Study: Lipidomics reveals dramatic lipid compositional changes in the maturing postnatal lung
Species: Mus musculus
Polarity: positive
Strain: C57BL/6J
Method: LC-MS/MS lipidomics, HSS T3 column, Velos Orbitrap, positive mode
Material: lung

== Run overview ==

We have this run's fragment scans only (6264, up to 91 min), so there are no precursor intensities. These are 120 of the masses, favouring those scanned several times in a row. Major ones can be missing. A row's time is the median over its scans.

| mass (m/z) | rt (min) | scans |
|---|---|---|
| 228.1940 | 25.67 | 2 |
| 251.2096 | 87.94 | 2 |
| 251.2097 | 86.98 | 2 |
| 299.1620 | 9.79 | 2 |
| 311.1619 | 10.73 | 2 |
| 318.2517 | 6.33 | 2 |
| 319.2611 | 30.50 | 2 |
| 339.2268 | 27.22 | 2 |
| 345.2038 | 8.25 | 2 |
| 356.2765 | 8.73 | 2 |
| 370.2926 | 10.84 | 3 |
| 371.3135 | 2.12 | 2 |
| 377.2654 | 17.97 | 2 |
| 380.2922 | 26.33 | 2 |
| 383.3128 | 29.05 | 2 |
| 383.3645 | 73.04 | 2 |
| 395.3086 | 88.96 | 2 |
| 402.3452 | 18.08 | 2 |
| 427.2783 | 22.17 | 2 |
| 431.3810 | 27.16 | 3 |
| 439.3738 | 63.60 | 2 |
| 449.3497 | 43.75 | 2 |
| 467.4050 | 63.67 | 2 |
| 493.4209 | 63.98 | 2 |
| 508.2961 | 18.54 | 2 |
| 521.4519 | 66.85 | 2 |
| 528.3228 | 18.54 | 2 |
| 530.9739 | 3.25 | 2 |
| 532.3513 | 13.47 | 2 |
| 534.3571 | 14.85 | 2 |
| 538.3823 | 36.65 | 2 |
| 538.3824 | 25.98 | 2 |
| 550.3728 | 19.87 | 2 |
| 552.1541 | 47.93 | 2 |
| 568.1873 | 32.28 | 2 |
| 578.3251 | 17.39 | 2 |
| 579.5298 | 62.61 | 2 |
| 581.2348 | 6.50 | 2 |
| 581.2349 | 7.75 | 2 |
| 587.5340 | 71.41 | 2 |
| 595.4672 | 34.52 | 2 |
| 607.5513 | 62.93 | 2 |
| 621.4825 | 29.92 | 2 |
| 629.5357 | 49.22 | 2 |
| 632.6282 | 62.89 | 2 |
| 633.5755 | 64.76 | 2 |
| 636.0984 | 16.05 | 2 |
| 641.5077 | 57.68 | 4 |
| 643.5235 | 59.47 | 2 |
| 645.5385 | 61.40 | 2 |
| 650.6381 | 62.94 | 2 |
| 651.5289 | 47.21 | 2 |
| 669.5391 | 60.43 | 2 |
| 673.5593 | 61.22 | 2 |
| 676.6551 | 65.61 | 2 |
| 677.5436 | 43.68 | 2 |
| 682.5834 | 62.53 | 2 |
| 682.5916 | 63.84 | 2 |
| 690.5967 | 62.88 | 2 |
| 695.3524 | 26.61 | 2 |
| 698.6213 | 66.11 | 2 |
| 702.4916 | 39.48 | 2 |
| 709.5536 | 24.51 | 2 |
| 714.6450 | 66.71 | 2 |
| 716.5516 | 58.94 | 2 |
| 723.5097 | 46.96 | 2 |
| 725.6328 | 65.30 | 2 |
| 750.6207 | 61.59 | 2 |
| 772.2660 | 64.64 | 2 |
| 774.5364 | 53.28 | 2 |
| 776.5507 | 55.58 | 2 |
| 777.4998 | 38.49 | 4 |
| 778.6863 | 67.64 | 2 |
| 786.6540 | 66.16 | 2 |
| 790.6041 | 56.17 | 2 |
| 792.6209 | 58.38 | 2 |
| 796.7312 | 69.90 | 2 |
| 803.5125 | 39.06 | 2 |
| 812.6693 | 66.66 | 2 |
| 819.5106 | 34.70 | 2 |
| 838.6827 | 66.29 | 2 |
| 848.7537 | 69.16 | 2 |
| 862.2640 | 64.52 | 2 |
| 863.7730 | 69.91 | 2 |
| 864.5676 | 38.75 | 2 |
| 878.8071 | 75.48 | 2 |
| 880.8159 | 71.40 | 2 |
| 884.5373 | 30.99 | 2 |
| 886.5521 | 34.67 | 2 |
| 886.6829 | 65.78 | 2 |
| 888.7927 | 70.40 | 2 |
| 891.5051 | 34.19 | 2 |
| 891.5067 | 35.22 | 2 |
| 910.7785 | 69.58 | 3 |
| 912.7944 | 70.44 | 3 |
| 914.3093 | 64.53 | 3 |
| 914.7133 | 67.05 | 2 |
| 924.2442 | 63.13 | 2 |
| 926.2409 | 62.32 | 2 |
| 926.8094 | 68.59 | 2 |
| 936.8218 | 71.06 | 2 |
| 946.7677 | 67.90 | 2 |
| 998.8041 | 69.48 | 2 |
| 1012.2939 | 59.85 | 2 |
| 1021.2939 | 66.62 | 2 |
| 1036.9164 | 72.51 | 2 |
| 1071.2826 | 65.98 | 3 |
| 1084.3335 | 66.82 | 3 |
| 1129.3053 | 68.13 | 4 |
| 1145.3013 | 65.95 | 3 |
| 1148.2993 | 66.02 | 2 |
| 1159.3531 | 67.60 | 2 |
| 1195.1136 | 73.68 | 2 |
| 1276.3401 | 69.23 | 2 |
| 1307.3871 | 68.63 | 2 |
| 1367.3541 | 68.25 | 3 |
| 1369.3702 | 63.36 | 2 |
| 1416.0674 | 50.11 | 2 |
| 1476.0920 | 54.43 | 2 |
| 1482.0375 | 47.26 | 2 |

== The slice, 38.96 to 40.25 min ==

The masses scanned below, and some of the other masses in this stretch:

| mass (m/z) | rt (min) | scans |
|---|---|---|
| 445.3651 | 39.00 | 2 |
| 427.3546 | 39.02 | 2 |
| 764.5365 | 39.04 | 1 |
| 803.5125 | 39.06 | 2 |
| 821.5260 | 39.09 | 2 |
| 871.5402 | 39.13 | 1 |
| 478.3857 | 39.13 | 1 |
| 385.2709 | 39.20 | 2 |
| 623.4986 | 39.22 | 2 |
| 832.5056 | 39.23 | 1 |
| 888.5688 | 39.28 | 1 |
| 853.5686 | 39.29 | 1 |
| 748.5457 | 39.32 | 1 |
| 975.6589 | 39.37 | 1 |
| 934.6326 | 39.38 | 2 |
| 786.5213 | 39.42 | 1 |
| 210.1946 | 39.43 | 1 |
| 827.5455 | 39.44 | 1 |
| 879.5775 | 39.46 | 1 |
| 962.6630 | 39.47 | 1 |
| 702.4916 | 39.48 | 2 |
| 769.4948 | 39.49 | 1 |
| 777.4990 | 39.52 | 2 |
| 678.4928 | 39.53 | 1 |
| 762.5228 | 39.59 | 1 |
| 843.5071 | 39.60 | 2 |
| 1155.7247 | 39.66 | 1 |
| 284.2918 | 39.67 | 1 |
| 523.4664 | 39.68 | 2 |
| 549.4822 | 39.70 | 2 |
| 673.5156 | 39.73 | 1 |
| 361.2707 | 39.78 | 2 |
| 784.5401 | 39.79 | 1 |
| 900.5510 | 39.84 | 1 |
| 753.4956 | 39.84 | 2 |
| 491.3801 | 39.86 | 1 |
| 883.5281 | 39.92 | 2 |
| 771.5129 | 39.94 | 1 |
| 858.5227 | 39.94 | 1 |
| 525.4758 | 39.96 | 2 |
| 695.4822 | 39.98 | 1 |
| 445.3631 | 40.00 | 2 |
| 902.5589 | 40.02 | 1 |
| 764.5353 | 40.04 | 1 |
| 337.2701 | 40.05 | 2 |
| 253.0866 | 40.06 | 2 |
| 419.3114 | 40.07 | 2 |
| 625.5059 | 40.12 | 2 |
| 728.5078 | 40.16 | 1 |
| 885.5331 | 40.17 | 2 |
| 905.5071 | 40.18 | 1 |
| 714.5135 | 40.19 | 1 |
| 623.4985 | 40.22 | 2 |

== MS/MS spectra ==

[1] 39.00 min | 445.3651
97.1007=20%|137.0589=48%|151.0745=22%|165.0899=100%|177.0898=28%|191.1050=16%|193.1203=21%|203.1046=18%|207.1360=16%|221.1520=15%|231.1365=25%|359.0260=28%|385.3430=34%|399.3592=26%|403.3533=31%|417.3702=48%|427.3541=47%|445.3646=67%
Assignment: Best ion formula, uncertain: C29H49O3+.

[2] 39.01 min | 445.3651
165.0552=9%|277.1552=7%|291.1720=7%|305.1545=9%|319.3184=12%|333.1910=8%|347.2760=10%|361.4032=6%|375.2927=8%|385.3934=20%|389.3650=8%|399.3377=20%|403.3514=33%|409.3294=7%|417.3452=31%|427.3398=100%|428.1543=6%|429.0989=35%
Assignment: Best ion formula, uncertain: C29H49O3+. A better scan would help confirm this. Some main peaks are unassigned, so the spectrum may be mixed.

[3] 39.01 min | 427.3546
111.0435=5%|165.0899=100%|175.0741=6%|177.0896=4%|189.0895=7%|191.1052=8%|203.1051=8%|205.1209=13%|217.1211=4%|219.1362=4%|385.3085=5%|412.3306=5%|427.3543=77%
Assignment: The ion is C29H47O2+.

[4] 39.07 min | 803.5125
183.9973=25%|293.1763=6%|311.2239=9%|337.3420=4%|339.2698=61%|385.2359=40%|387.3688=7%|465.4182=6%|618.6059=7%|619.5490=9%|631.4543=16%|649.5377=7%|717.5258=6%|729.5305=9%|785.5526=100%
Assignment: Best ion formula, uncertain: C46H76O9P+. This ion alone may not settle the call. Some main peaks are unassigned, so the spectrum may be mixed.

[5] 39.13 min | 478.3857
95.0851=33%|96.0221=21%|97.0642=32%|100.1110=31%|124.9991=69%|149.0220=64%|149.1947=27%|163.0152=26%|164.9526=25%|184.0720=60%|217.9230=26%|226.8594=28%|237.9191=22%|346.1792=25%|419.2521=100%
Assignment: Low-mass fragments fit 100.1110 C6H14N+, 97.0642 C6H9O+, 95.0851 C7H11+.

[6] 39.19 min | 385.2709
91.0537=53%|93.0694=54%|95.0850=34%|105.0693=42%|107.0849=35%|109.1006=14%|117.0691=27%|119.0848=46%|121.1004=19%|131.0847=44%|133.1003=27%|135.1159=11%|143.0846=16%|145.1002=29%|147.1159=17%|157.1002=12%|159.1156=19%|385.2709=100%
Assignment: The ion is C25H37O3+.

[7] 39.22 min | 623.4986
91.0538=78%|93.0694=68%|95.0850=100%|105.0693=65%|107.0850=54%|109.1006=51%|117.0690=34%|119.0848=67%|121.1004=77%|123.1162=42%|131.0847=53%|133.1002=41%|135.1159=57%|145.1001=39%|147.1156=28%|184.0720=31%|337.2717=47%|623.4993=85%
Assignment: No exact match. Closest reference: DG 36:6 ([M+H-H2O]+ 595.4721), shifted by +28.0313 (+C2H4). Ion formula C41H67O4+. The link is tentative.

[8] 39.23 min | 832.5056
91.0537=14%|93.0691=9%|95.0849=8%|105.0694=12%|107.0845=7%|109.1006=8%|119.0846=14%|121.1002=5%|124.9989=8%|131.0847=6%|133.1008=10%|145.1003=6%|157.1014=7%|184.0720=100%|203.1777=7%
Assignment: Low-mass fragments fit 133.1008 C10H13+, 119.0846 C9H11+, 105.0694 C8H9+, 93.0691 C7H9+, 91.0537 C7H7+.

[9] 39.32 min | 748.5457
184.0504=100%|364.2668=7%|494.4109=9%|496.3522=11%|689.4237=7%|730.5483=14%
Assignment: Candidate ion formulas, none certain: C47H74NO6+, score 0.23.

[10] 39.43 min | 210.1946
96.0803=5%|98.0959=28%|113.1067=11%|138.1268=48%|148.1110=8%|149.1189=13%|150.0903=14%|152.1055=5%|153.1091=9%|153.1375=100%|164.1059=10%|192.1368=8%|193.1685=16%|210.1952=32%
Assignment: Precursor loses NH3 to 193.1685. C12H24N3+; most likely C12H23N3 as [M+H]+. No structure assigned.

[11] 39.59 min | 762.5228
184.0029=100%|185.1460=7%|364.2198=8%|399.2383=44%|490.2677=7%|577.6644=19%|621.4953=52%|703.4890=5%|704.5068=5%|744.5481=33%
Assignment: Best ion formula, uncertain: C40H77NO10P+. A better scan would help confirm this.

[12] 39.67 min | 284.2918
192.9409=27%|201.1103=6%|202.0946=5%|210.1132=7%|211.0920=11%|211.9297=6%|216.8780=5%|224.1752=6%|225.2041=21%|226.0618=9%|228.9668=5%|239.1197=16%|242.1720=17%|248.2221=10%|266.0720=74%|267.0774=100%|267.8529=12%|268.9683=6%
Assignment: Best ion formula, uncertain: C18H38NO+. Some main peaks are unassigned, so the spectrum may be mixed.

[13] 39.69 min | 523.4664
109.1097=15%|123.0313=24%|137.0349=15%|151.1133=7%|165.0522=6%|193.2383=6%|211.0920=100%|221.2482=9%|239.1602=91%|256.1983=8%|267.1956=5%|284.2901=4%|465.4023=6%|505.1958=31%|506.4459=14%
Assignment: The ion is C33H63O4+. A better scan would help confirm this.

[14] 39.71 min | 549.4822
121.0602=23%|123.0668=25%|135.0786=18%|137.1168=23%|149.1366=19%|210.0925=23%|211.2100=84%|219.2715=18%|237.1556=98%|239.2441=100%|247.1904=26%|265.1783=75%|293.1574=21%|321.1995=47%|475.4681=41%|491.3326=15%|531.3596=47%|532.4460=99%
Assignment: The ion is C35H65O4+. A better scan would help confirm this.

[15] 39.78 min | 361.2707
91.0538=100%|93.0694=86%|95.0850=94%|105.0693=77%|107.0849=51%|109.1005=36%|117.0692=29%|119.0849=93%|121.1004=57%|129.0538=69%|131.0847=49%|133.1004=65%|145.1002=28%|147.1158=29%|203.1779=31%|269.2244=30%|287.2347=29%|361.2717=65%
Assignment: The ion is C23H37O3+.

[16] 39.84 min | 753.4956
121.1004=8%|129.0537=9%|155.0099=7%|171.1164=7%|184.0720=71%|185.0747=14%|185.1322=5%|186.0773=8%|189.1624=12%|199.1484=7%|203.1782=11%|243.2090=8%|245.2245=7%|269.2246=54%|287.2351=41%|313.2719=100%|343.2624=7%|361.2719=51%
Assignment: Low-mass fragments fit 171.1164 C13H15+, 129.0537 C6H9O3+, 121.1004 C9H13+.

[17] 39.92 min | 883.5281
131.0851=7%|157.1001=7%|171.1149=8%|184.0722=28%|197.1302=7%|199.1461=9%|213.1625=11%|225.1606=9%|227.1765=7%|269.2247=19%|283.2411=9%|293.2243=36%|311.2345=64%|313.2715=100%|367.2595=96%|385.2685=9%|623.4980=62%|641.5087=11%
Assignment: Lipid PI 38:6 (C47H79O13P, [M+H]+); chains and positions are not fixed.

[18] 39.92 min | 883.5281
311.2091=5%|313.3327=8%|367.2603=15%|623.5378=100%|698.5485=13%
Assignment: Probably PI 38:6, C47H79O13P, as [M+H]+. A better scan would help confirm this.

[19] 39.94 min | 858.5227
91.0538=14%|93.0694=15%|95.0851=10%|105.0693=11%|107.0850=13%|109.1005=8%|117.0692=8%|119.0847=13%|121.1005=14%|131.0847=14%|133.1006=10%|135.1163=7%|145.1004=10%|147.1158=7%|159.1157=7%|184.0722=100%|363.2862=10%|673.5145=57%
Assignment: PS 42:9, C48H76NO10P, [M+H]+; phosphatidylserine by its class-specific fragments.

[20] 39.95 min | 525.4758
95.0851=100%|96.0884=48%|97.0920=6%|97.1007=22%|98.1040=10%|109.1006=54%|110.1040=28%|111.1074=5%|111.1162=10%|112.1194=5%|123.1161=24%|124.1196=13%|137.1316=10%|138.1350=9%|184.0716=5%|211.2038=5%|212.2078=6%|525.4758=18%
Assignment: Low-mass fragments fit 123.1161 C9H15+, 111.1162 C8H15+, 109.1006 C8H13+, 97.1007 C7H13+, 95.0851 C7H11+.

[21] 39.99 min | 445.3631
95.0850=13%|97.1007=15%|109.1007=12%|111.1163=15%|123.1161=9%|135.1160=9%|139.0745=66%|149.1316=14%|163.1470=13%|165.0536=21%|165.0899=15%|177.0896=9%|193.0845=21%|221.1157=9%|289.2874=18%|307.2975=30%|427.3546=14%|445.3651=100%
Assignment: The ion is C29H49O3+.

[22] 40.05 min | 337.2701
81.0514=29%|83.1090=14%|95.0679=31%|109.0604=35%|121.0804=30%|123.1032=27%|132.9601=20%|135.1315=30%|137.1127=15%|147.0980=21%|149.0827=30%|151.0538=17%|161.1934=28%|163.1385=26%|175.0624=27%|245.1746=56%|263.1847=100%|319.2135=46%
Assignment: The ion is C21H37O3+. A better scan would help confirm this. Some main peaks are unassigned, so the spectrum may be mixed.

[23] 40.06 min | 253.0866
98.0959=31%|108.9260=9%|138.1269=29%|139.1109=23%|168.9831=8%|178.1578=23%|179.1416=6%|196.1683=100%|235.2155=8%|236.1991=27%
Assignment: Low-mass fragments fit 139.1109 C9H15O+, 98.0959 C6H12N+.

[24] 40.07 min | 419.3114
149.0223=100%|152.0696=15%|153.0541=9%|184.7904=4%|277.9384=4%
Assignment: C26H43O4+; most likely C26H42O4 as [M+H]+. No structure assigned.
Chance of each structure for C26H42O4 [M+H]+:
- Diisononyl phthalate, CC(C)CCCCCCOC(=O)c1ccccc1C(=O)OCCCCCCC(C)C (0.17)
- Octyl decyl phthalate, CCCCCCCCCCOC(=O)c1ccccc1C(=O)OCCCCCCCC (0.05)
- none of these (0.78)

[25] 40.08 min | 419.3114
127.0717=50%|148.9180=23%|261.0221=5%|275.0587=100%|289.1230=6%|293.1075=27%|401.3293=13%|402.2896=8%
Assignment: Best ion formula, uncertain: C26H43O4+. A better scan would help confirm this. Some main peaks are unassigned, so the spectrum may be mixed.

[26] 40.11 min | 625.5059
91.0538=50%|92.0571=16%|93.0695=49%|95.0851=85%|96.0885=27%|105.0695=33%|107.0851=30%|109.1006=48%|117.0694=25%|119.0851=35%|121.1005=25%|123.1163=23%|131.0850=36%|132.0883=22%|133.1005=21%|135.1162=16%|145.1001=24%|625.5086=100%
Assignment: Low-mass fragments fit 131.0850 C10H11+, 109.1006 C8H13+, 95.0851 C7H11+, 93.0695 C7H9+, 91.0538 C7H7+.

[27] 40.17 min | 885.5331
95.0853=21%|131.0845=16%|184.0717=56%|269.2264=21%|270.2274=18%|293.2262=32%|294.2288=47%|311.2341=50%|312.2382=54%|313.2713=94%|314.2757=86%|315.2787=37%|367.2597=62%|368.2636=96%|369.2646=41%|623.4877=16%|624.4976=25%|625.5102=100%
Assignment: Low-mass fragments fit 131.0845 C10H11+, 95.0853 C7H11+.

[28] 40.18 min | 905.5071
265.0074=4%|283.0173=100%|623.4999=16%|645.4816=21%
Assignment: Lipid PI 38:6 (C47H79O13P, [M+Na]+); chains and positions are not fixed.

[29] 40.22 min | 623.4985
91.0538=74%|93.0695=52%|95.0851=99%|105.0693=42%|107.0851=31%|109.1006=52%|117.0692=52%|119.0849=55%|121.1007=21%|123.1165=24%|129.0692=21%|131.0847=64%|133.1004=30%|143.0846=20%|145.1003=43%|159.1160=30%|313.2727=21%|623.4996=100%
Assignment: The ion is C41H67O4+.

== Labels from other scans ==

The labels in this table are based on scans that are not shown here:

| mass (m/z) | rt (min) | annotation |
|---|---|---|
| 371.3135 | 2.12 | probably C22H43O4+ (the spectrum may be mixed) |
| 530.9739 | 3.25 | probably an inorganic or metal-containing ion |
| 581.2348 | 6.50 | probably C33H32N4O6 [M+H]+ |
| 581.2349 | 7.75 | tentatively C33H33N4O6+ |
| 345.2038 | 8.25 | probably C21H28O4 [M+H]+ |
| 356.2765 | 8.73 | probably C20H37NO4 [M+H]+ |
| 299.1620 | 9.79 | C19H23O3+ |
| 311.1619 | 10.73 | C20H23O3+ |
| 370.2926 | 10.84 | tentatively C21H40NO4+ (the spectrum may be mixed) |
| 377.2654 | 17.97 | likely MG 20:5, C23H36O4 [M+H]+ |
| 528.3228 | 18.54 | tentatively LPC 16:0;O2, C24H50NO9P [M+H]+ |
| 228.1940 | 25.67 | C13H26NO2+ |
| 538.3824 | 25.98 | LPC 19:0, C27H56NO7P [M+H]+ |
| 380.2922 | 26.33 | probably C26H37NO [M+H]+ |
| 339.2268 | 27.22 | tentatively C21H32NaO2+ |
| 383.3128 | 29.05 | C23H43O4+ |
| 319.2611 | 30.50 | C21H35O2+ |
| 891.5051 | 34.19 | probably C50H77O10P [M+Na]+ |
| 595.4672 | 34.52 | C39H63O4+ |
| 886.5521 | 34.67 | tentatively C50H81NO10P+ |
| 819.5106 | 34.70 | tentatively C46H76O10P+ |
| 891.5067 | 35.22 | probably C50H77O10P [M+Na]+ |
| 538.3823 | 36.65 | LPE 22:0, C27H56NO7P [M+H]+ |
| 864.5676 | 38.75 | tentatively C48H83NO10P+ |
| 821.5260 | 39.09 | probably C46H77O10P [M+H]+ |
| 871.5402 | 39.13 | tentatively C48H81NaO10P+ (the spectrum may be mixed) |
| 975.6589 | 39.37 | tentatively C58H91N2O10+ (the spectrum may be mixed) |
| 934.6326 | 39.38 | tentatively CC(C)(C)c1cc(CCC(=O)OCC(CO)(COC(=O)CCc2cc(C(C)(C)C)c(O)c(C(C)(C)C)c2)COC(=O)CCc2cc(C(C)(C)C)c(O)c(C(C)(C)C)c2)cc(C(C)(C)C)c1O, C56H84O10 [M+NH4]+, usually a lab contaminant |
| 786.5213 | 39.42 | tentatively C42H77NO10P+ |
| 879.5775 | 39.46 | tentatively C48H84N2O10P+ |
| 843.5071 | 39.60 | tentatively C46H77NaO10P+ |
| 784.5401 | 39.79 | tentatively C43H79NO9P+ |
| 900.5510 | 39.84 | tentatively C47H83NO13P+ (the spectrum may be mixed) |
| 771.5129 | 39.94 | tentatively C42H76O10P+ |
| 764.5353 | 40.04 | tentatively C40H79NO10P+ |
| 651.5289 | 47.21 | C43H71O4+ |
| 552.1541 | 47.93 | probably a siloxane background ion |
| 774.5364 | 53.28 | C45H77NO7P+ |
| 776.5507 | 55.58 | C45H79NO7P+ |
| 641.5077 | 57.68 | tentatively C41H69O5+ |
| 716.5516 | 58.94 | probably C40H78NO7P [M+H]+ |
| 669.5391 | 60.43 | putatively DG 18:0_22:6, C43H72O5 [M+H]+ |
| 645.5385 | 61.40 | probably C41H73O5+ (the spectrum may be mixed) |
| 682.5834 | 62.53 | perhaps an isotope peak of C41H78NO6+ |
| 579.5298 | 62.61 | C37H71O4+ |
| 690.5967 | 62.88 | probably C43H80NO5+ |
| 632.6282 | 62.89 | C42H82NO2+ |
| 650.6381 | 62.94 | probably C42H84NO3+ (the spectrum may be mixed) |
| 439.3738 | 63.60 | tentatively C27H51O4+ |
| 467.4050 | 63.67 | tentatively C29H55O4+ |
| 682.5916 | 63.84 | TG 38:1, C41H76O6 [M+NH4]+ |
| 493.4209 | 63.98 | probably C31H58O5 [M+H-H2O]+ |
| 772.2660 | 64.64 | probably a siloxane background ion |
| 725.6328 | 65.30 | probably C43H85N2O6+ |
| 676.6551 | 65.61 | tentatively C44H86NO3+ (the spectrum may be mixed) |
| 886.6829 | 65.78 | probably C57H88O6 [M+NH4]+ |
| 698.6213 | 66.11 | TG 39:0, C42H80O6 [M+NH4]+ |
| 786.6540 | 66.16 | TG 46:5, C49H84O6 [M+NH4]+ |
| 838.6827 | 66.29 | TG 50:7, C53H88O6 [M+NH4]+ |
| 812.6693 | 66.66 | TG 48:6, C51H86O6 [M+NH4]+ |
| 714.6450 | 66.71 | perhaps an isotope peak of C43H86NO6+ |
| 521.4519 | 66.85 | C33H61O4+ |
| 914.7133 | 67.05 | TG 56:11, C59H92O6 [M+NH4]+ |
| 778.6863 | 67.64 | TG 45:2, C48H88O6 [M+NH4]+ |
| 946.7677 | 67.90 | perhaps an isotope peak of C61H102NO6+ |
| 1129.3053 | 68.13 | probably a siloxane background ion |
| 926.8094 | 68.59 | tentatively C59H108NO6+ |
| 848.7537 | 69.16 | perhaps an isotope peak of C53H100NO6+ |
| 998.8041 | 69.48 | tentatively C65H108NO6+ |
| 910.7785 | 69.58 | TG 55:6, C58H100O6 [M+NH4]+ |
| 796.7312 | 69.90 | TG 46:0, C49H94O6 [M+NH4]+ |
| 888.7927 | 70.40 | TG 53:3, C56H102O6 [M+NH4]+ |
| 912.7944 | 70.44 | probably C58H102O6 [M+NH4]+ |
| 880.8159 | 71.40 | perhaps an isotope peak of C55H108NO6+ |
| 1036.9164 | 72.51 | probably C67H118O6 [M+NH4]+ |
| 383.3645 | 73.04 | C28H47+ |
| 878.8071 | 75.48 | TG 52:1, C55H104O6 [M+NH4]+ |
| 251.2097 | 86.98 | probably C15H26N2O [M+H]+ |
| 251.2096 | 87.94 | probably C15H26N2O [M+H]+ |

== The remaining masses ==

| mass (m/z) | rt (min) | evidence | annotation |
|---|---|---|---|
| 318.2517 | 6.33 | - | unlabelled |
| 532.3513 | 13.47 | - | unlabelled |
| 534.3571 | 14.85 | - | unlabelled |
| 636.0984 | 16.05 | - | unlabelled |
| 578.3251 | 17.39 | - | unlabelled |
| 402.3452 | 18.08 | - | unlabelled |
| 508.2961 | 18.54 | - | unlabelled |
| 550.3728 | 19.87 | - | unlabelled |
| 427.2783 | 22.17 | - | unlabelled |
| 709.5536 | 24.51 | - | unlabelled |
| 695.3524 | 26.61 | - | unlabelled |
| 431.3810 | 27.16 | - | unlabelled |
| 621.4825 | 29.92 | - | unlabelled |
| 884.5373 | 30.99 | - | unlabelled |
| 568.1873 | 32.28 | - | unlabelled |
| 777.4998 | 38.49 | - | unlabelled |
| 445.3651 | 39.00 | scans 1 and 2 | tentatively C29H49O3+ |
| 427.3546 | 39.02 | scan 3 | C29H47O2+ |
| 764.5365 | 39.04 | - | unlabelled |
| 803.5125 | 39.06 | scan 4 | tentatively C46H76O9P+ (the spectrum may be mixed) |
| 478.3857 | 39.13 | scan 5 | unlabelled |
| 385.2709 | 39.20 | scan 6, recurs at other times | C25H37O3+ (perhaps background, or a peak's tail) |
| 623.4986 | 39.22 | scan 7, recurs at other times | C41H67O4+ (perhaps background, or a peak's tail) |
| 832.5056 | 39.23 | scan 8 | unlabelled |
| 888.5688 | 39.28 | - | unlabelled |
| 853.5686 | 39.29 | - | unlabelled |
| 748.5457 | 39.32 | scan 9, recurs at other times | unlabelled (perhaps background, or a peak's tail) |
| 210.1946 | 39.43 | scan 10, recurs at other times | probably C12H23N3 [M+H]+ (perhaps background, or a peak's tail) |
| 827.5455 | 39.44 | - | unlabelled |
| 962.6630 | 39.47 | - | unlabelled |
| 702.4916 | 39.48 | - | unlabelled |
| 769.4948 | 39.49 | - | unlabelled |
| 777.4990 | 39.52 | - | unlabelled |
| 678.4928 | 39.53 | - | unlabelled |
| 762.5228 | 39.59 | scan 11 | tentatively C40H77NO10P+ |
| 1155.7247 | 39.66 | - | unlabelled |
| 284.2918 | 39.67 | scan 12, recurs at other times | tentatively C18H38NO+ (the spectrum may be mixed) (perhaps background, or a peak's tail) |
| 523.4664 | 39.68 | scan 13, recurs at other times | probably C33H63O4+ (perhaps background, or a peak's tail) |
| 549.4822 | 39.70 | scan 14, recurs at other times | probably C35H65O4+ (perhaps background, or a peak's tail) |
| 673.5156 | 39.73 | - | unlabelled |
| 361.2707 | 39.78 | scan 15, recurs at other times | C23H37O3+ (perhaps background, or a peak's tail) |
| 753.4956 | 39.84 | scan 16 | unlabelled |
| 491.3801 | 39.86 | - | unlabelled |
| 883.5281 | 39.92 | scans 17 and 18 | PI 38:6, C47H79O13P [M+H]+ |
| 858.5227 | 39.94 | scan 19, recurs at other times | PS 42:9, C48H76NO10P [M+H]+ (perhaps background, or a peak's tail) |
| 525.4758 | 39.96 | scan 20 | unlabelled |
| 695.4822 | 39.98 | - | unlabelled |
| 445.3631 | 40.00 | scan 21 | C29H49O3+ |
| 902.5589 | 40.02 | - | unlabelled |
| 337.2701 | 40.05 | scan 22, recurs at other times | probably C21H37O3+ (the spectrum may be mixed) (perhaps background, or a peak's tail) |
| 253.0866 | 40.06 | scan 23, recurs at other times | unlabelled (perhaps background, or a peak's tail) |
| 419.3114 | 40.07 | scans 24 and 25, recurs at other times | probably C26H42O4 [M+H]+ (perhaps background, or a peak's tail) |
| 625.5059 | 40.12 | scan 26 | unlabelled |
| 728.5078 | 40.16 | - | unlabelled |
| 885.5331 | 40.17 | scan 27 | unlabelled |
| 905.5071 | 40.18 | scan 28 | PI 38:6, C47H79O13P [M+Na]+ |
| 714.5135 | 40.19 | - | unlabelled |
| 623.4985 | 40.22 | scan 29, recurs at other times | C41H67O4+ (perhaps background, or a peak's tail) |
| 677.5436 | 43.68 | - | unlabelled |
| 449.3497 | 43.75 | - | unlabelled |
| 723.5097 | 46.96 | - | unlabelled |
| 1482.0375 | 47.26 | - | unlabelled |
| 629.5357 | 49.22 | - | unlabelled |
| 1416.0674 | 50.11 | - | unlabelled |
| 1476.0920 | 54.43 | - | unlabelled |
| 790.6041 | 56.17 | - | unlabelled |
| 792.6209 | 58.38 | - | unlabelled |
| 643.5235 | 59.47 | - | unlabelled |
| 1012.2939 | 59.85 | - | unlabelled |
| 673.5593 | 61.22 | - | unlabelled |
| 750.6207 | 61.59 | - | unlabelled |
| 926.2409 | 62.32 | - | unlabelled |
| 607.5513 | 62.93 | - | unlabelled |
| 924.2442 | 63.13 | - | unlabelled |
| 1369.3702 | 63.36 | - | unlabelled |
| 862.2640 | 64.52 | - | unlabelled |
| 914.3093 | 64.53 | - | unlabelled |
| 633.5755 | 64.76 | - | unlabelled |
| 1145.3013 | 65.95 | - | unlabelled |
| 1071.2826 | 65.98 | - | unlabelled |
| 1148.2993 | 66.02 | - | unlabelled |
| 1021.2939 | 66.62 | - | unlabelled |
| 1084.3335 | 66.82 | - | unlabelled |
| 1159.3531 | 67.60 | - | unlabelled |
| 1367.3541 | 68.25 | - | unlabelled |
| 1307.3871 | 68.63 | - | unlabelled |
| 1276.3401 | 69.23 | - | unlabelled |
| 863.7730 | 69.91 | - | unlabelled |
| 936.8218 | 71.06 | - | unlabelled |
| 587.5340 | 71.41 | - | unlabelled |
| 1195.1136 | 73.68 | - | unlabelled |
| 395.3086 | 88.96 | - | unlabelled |